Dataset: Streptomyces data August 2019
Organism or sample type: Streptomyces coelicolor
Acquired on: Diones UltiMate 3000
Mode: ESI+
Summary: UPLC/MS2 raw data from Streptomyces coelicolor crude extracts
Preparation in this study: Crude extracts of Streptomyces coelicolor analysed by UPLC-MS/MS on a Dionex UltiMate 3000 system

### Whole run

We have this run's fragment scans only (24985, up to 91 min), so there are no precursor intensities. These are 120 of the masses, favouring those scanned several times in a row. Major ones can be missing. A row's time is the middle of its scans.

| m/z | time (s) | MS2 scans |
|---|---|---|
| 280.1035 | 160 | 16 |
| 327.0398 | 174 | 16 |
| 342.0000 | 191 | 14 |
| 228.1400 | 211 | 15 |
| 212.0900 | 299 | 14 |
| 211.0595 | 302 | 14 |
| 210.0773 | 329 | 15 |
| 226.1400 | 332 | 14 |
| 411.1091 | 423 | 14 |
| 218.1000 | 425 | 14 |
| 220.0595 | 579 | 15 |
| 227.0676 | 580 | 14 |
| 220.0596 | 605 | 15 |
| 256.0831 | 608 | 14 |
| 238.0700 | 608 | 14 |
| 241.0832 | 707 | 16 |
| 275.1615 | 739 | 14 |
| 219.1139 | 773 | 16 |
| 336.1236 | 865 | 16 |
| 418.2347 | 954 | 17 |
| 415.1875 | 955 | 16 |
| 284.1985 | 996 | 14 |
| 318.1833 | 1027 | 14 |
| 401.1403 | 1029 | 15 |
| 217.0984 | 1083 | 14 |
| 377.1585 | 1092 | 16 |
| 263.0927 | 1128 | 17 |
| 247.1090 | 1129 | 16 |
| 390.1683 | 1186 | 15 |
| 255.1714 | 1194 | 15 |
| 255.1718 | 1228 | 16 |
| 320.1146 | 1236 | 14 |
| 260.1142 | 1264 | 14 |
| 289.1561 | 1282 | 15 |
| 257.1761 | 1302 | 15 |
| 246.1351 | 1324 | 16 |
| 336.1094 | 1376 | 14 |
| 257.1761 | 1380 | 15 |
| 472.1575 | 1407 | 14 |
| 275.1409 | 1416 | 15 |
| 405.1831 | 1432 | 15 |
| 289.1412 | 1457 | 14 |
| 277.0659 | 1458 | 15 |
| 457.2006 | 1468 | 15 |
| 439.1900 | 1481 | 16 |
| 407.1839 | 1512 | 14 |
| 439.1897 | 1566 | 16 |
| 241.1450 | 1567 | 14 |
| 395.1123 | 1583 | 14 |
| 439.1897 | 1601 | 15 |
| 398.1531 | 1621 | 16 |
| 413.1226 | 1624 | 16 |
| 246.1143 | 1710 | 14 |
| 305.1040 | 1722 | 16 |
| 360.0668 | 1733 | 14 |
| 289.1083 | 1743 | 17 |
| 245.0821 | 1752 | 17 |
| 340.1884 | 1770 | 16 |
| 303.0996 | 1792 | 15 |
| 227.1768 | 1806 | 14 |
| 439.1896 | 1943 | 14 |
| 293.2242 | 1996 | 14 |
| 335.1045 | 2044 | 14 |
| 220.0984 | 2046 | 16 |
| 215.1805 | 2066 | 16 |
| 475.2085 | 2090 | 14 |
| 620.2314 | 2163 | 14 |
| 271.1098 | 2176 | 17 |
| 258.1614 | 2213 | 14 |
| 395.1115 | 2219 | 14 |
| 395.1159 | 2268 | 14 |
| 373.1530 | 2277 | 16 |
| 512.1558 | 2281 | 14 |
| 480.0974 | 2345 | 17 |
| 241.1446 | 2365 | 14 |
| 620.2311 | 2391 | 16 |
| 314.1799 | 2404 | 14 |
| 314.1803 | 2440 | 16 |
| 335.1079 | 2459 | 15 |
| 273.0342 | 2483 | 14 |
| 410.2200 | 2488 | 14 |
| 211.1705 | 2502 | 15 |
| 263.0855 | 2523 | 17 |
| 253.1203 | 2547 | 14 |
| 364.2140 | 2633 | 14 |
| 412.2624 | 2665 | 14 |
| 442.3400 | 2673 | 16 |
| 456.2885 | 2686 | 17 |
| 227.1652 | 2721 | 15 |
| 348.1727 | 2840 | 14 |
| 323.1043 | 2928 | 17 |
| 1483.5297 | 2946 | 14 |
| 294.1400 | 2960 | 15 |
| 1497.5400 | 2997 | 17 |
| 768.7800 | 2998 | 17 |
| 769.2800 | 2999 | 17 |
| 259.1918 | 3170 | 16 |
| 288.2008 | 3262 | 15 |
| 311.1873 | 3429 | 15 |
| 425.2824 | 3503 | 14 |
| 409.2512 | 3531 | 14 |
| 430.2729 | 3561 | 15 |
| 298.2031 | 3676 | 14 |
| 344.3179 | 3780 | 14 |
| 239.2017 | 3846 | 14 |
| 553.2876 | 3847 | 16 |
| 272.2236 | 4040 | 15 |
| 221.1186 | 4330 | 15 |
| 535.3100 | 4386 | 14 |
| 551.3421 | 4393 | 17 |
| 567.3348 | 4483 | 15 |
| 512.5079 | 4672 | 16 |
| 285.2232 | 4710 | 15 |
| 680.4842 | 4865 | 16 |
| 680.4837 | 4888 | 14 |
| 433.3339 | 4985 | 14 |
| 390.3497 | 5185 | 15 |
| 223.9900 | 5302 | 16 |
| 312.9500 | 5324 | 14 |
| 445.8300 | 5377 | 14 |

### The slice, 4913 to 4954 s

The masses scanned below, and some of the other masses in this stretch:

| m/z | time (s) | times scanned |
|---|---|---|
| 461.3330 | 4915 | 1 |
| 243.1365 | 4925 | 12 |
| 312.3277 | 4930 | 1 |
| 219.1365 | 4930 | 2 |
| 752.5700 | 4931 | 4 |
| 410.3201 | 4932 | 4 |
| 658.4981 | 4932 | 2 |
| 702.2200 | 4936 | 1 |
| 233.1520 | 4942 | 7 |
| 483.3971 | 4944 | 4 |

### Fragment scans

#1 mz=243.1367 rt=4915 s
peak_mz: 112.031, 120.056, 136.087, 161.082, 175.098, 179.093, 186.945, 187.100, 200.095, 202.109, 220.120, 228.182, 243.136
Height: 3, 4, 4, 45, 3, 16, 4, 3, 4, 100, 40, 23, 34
Composition C12H15N6+; not identified further. This ion alone may not settle the call.
Fragment ions:
m/z 120.056 C6H6N3+
m/z 161.082 C8H9N4+ (C4H6N2 lost)
m/z 200.095 C10H10N5+ (C2H5N lost)
m/z 202.109 C10H12N5+ (C2H3N lost)
m/z 243.136 precursor

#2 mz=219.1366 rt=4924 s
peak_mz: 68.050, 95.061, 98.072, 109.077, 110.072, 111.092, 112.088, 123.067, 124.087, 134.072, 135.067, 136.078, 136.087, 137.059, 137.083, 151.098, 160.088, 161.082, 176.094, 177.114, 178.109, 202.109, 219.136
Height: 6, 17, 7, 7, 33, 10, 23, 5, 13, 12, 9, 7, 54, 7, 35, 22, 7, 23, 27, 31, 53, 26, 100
Best ion formula, uncertain: C10H15N6+.
Fragment ions:
m/z 68.050 C4H6N+
m/z 95.061 C5H7N2+
m/z 98.072 C4H8N3+
m/z 109.077 C6H9N2+
m/z 110.072 C5H8N3+
m/z 111.092 C6H11N2+
m/z 112.088 C5H10N3+
m/z 123.067 C5H7N4+ (C5H8N2 lost)
m/z 124.087 C6H10N3+ (C4H5N3 lost)
m/z 134.072 C7H8N3+ (C3H7N3 lost)
m/z 135.067 C6H7N4+ (C4H8N2 lost)
m/z 136.087 C7H10N3+ (C3H5N3 lost)
m/z 137.083 C6H9N4+ (C4H6N2 lost)
m/z 151.098 C7H11N4+ (C3H4N2 lost)
m/z 160.088 C9H10N3+ (CH5N3 lost)
m/z 161.082 C8H9N4+ (C2H6N2 lost)
m/z 176.094 C8H10N5+ (C2H5N lost)
m/z 178.109 C8H12N5+ (C2H3N lost)
m/z 202.109 C10H12N5+ (NH3 lost)
m/z 219.136 precursor

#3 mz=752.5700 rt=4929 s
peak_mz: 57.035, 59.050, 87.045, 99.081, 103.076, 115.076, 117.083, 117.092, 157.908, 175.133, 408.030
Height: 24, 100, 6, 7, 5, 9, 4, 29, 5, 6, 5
Formula candidates: C43H78NO9+ 0.79; C41H79NNaO9+ 0.14. If right, neutral C43H77NO9, [M+H]+. Assuming C43H78NO9+: peaks explained: 175.133 C9H19O3+, 117.092 C6H13O2+, 115.076 C6H11O2+, 103.076 C5H11O2+, 99.081 C6H11O+, 87.045 C4H7O2+, 59.050 C3H7O+, 57.035 C3H5O+.

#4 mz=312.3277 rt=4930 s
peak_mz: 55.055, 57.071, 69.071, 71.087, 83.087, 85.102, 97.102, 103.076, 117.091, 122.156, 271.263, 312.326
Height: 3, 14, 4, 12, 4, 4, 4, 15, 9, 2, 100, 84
Best ion formula, uncertain: C20H42NO+. This spectrum alone may not be enough to confirm it. Much of the strong signal is not assigned to this ion.

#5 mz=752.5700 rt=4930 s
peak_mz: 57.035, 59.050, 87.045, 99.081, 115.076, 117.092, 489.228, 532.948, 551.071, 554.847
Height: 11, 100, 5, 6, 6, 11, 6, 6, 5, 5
Formula candidates: C43H78NO9+ 0.55. If right, neutral C43H77NO9, [M+H]+. Assuming C43H78NO9+: assigned product ions: 117.092 C6H13O2+, 115.076 C6H11O2+, 99.081 C6H11O+, 87.045 C4H7O2+, 59.050 C3H7O+, 57.035 C3H5O+.

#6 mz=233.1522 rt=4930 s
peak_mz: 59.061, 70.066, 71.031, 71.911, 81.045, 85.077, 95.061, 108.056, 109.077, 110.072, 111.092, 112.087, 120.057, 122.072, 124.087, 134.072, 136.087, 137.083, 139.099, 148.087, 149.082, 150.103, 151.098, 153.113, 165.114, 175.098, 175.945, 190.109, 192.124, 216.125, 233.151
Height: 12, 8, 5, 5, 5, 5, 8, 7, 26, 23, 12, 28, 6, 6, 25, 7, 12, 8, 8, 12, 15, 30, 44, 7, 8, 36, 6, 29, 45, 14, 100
Composition C11H17N6+; not identified further.
Fragment ions:
m/z 59.061 C2H7N2+
m/z 70.066 C4H8N+
m/z 81.045 C4H5N2+
m/z 85.077 C4H9N2+
m/z 95.061 C5H7N2+
m/z 108.056 C5H6N3+
m/z 109.077 C6H9N2+
m/z 110.072 C5H8N3+
m/z 111.092 C6H11N2+
m/z 112.087 C5H10N3+
m/z 120.057 C6H6N3+
m/z 122.072 C6H8N3+
m/z 124.087 C6H10N3+
m/z 134.072 C7H8N3+ (C4H9N3 lost)
m/z 136.087 C7H10N3+ (C4H7N3 lost)
m/z 137.083 C6H9N4+ (C5H8N2 lost)
m/z 139.099 C6H11N4+ (C5H6N2 lost)
m/z 148.087 C8H10N3+ (C3H7N3 lost)
m/z 149.082 C7H9N4+ (C4H8N2 lost)
m/z 150.103 C8H12N3+ (C3H5N3 lost)
m/z 151.098 C7H11N4+ (C4H6N2 lost)
m/z 165.114 C8H13N4+ (C3H4N2 lost)
m/z 175.098 C9H11N4+ (C2H6N2 lost)
m/z 190.109 C9H12N5+ (C2H5N lost)
m/z 216.125 C11H14N5+ (NH3 lost)
m/z 233.151 precursor

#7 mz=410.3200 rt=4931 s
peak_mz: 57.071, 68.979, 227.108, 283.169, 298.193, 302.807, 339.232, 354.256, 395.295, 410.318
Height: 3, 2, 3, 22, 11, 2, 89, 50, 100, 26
Mass differences fit C4H8 to 354.256. Formula candidates: C26H40N3O+ 0.10.

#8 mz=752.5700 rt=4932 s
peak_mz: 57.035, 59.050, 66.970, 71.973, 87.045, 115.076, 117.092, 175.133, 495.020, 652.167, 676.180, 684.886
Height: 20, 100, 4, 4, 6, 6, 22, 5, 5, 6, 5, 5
Fragments with one fitting formula: 117.092 C6H13O2+, 115.076 C6H11O2+, 87.045 C4H7O2+, 59.050 C3H7O+, 57.035 C3H5O+.

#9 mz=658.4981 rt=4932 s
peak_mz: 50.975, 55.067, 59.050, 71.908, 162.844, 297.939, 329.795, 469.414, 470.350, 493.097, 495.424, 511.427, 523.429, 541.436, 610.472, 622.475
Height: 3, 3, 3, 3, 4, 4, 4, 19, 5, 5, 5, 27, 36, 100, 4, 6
Formula candidates: C42H64N3O3+ 0.10.

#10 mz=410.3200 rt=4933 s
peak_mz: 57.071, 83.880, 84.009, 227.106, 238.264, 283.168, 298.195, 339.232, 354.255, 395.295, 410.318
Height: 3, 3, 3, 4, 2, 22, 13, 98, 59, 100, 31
Mass differences fit C4H8 to 354.255. Formula candidates: C24H45NO2P+ 0.09.

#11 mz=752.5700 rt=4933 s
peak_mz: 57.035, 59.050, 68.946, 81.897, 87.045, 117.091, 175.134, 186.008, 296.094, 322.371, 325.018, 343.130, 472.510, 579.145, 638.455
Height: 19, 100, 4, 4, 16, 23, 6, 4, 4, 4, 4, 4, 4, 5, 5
Fragments with one fitting formula: 117.091 C6H13O2+, 87.045 C4H7O2+, 59.050 C3H7O+, 57.035 C3H5O+. Formula candidates: C41H79NNaO9+ 0.11.

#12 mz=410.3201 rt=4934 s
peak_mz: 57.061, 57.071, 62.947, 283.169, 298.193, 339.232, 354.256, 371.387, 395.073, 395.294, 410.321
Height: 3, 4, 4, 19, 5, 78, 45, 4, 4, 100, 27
Mass differences fit C4H8 to 354.256. Formula candidates: C26H40N3O+ 0.14.

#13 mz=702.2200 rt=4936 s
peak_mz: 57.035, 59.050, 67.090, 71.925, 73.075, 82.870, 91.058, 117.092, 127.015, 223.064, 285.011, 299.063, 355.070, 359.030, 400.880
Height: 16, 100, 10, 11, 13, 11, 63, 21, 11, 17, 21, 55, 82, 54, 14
Reads as siloxane background ion.

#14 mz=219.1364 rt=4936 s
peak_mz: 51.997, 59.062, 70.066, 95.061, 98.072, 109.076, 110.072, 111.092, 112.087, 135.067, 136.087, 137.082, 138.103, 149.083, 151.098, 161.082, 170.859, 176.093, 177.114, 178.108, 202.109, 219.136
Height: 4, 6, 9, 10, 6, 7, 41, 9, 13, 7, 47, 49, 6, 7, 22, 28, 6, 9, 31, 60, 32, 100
Composition C10H15N6+; not identified further.
Fragment ions:
m/z 59.062 C2H7N2+
m/z 70.066 C4H8N+
m/z 95.061 C5H7N2+
m/z 98.072 C4H8N3+
m/z 109.076 C6H9N2+
m/z 110.072 C5H8N3+
m/z 111.092 C6H11N2+
m/z 112.087 C5H10N3+
m/z 135.067 C6H7N4+ (C4H8N2 lost)
m/z 136.087 C7H10N3+ (C3H5N3 lost)
m/z 137.082 C6H9N4+ (C4H6N2 lost)
m/z 138.103 C7H12N3+ (C3H3N3 lost)
m/z 149.083 C7H9N4+ (C3H6N2 lost)
m/z 151.098 C7H11N4+ (C3H4N2 lost)
m/z 161.082 C8H9N4+ (C2H6N2 lost)
m/z 176.093 C8H10N5+ (C2H5N lost)
m/z 178.108 C8H12N5+ (C2H3N lost)
m/z 202.109 C10H12N5+ (NH3 lost)
m/z 219.136 precursor

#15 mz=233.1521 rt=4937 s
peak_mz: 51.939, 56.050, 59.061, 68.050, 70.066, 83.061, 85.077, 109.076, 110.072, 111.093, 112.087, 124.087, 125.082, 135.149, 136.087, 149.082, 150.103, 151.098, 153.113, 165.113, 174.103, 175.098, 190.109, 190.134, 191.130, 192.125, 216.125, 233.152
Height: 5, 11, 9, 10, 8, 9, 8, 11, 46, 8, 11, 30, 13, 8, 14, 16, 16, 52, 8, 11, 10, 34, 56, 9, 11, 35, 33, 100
Composition C11H17N6+; not identified further. A better scan would help confirm this.
Fragment ions:
m/z 56.050 C3H6N+
m/z 59.061 C2H7N2+
m/z 68.050 C4H6N+
m/z 70.066 C4H8N+
m/z 83.061 C4H7N2+
m/z 85.077 C4H9N2+
m/z 109.076 C6H9N2+
m/z 110.072 C5H8N3+
m/z 111.093 C6H11N2+
m/z 112.087 C5H10N3+
m/z 124.087 C6H10N3+
m/z 125.082 C5H9N4+
m/z 136.087 C7H10N3+ (C4H7N3 lost)
m/z 149.082 C7H9N4+ (C4H8N2 lost)
m/z 150.103 C8H12N3+ (C3H5N3 lost)
m/z 151.098 C7H11N4+ (C4H6N2 lost)
m/z 165.113 C8H13N4+ (C3H4N2 lost)
m/z 174.103 C10H12N3+ (CH5N3 lost)
m/z 175.098 C9H11N4+ (C2H6N2 lost)
m/z 190.109 C9H12N5+ (C2H5N lost)
m/z 191.130 C10H15N4+ (CH2N2 lost)
m/z 192.125 C9H14N5+ (C2H3N lost)
m/z 216.125 C11H14N5+ (NH3 lost)
m/z 233.152 precursor

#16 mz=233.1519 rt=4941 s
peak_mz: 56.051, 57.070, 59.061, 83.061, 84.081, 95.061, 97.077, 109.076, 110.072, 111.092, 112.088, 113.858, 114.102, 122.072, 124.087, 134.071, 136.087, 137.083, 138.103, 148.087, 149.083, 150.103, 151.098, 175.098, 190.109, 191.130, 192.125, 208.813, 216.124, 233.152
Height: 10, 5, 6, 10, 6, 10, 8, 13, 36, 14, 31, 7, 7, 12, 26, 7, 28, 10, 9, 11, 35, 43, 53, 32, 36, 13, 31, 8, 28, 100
Composition C11H17N6+; not identified further. A better scan would help confirm this.
Fragment ions:
m/z 56.051 C3H6N+
m/z 57.070 C4H9+
m/z 59.061 C2H7N2+
m/z 83.061 C4H7N2+
m/z 84.081 C5H10N+
m/z 95.061 C5H7N2+
m/z 97.077 C5H9N2+
m/z 109.076 C6H9N2+
m/z 110.072 C5H8N3+
m/z 111.092 C6H11N2+
m/z 112.088 C5H10N3+
m/z 114.102 C5H12N3+
m/z 122.072 C6H8N3+
m/z 124.087 C6H10N3+
m/z 134.071 C7H8N3+ (C4H9N3 lost)
m/z 136.087 C7H10N3+ (C4H7N3 lost)
m/z 137.083 C6H9N4+ (C5H8N2 lost)
m/z 138.103 C7H12N3+ (C4H5N3 lost)
m/z 148.087 C8H10N3+ (C3H7N3 lost)
m/z 149.083 C7H9N4+ (C4H8N2 lost)
m/z 150.103 C8H12N3+ (C3H5N3 lost)
m/z 151.098 C7H11N4+ (C4H6N2 lost)
m/z 175.098 C9H11N4+ (C2H6N2 lost)
m/z 190.109 C9H12N5+ (C2H5N lost)
m/z 191.130 C10H15N4+ (CH2N2 lost)
m/z 192.125 C9H14N5+ (C2H3N lost)
m/z 216.124 C11H14N5+ (NH3 lost)
m/z 233.152 precursor

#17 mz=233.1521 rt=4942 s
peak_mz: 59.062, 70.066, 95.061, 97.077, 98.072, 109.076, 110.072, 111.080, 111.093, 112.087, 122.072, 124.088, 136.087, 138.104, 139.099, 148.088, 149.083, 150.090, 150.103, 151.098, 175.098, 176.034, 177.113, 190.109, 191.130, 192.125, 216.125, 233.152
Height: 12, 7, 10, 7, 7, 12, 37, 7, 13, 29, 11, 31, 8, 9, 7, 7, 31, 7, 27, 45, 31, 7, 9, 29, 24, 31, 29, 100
Composition C11H17N6+; not identified further. A better scan would help confirm this.
Fragment ions:
m/z 70.066 C4H8N+
m/z 95.061 C5H7N2+
m/z 98.072 C4H8N3+
m/z 109.076 C6H9N2+
m/z 110.072 C5H8N3+
m/z 111.093 C6H11N2+
m/z 112.087 C5H10N3+
m/z 122.072 C6H8N3+
m/z 124.088 C6H10N3+
m/z 136.087 C7H10N3+ (C4H7N3 lost)
m/z 138.104 C7H12N3+ (C4H5N3 lost)
m/z 139.099 C6H11N4+ (C5H6N2 lost)
m/z 148.088 C8H10N3+ (C3H7N3 lost)
m/z 149.083 C7H9N4+ (C4H8N2 lost)
m/z 150.090 C7H10N4+•
m/z 150.103 C8H12N3+ (C3H5N3 lost)
m/z 151.098 C7H11N4+ (C4H6N2 lost)
m/z 175.098 C9H11N4+ (C2H6N2 lost)
m/z 190.109 C9H12N5+ (C2H5N lost)
m/z 191.130 C10H15N4+ (CH2N2 lost)
m/z 192.125 C9H14N5+ (C2H3N lost)
m/z 216.125 C11H14N5+ (NH3 lost)
m/z 233.152 precursor

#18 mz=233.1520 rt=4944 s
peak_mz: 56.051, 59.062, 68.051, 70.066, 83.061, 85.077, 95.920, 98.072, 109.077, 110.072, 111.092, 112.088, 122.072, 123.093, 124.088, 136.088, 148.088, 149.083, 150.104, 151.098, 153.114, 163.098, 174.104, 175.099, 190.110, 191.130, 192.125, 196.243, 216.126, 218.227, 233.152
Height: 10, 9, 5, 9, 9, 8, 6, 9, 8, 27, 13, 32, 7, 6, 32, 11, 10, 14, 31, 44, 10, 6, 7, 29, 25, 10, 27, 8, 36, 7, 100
Composition C11H17N6+; not identified further. A better scan would help confirm this.
Fragment ions:
m/z 68.051 C4H6N+
m/z 70.066 C4H8N+
m/z 83.061 C4H7N2+
m/z 85.077 C4H9N2+
m/z 98.072 C4H8N3+
m/z 109.077 C6H9N2+
m/z 110.072 C5H8N3+
m/z 111.092 C6H11N2+
m/z 112.088 C5H10N3+
m/z 122.072 C6H8N3+
m/z 123.093 C7H11N2+
m/z 124.088 C6H10N3+
m/z 136.088 C7H10N3+ (C4H7N3 lost)
m/z 148.088 C8H10N3+ (C3H7N3 lost)
m/z 149.083 C7H9N4+ (C4H8N2 lost)
m/z 150.104 C8H12N3+ (C3H5N3 lost)
m/z 151.098 C7H11N4+ (C4H6N2 lost)
m/z 153.114 C7H13N4+ (C4H4N2 lost)
m/z 163.098 C8H11N4+ (C3H6N2 lost)
m/z 174.104 C10H12N3+ (CH5N3 lost)
m/z 175.099 C9H11N4+ (C2H6N2 lost)
m/z 190.110 C9H12N5+ (C2H5N lost)
m/z 191.130 C10H15N4+ (CH2N2 lost)
m/z 192.125 C9H14N5+ (C2H3N lost)
m/z 216.126 C11H14N5+ (NH3 lost)
m/z 233.152 precursor

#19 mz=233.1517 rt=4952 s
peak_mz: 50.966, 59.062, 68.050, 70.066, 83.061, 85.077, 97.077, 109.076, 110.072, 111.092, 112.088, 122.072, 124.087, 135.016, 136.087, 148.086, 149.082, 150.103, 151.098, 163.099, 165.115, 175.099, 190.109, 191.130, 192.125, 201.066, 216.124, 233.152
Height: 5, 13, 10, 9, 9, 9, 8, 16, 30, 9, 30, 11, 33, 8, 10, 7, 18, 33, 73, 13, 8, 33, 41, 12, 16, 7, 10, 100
Likely formula C11H16N6 ([M+H]+, ion C11H17N6+). A better scan would help confirm this.
Fragment ions:
m/z 59.062 C2H7N2+
m/z 68.050 C4H6N+
m/z 83.061 C4H7N2+
m/z 85.077 C4H9N2+
m/z 97.077 C5H9N2+
m/z 109.076 C6H9N2+
m/z 110.072 C5H8N3+
m/z 111.092 C6H11N2+
m/z 112.088 C5H10N3+
m/z 122.072 C6H8N3+
m/z 124.087 C6H10N3+
m/z 136.087 C7H10N3+ (C4H7N3 lost)
m/z 148.086 C8H10N3+ (C3H7N3 lost)
m/z 149.082 C7H9N4+ (C4H8N2 lost)
m/z 150.103 C8H12N3+ (C3H5N3 lost)
m/z 151.098 C7H11N4+ (C4H6N2 lost)
m/z 163.099 C8H11N4+ (C3H6N2 lost)
m/z 165.115 C8H13N4+ (C3H4N2 lost)
m/z 175.099 C9H11N4+ (C2H6N2 lost)
m/z 190.109 C9H12N5+ (C2H5N lost)
m/z 191.130 C10H15N4+ (CH2N2 lost)
m/z 192.125 C9H14N5+ (C2H3N lost)
m/z 216.124 C11H14N5+ (NH3 lost)
m/z 233.152 precursor

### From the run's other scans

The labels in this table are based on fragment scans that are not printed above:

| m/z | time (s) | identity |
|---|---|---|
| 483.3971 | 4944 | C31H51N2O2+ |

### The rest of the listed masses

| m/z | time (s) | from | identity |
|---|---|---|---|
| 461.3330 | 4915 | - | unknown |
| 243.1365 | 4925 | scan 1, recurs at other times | probably C12H15N6+ (perhaps background, or a peak's tail) |
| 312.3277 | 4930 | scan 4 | tentatively C20H42NO+ (the spectrum may be mixed) |
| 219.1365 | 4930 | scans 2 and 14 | tentatively C10H15N6+ |
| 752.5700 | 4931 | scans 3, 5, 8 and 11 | unknown |
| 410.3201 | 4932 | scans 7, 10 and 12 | unknown |
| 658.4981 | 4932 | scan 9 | unknown |
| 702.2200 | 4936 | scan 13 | probably a siloxane background ion |
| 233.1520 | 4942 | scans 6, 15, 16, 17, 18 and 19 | probably C11H16N6 [M+H]+ |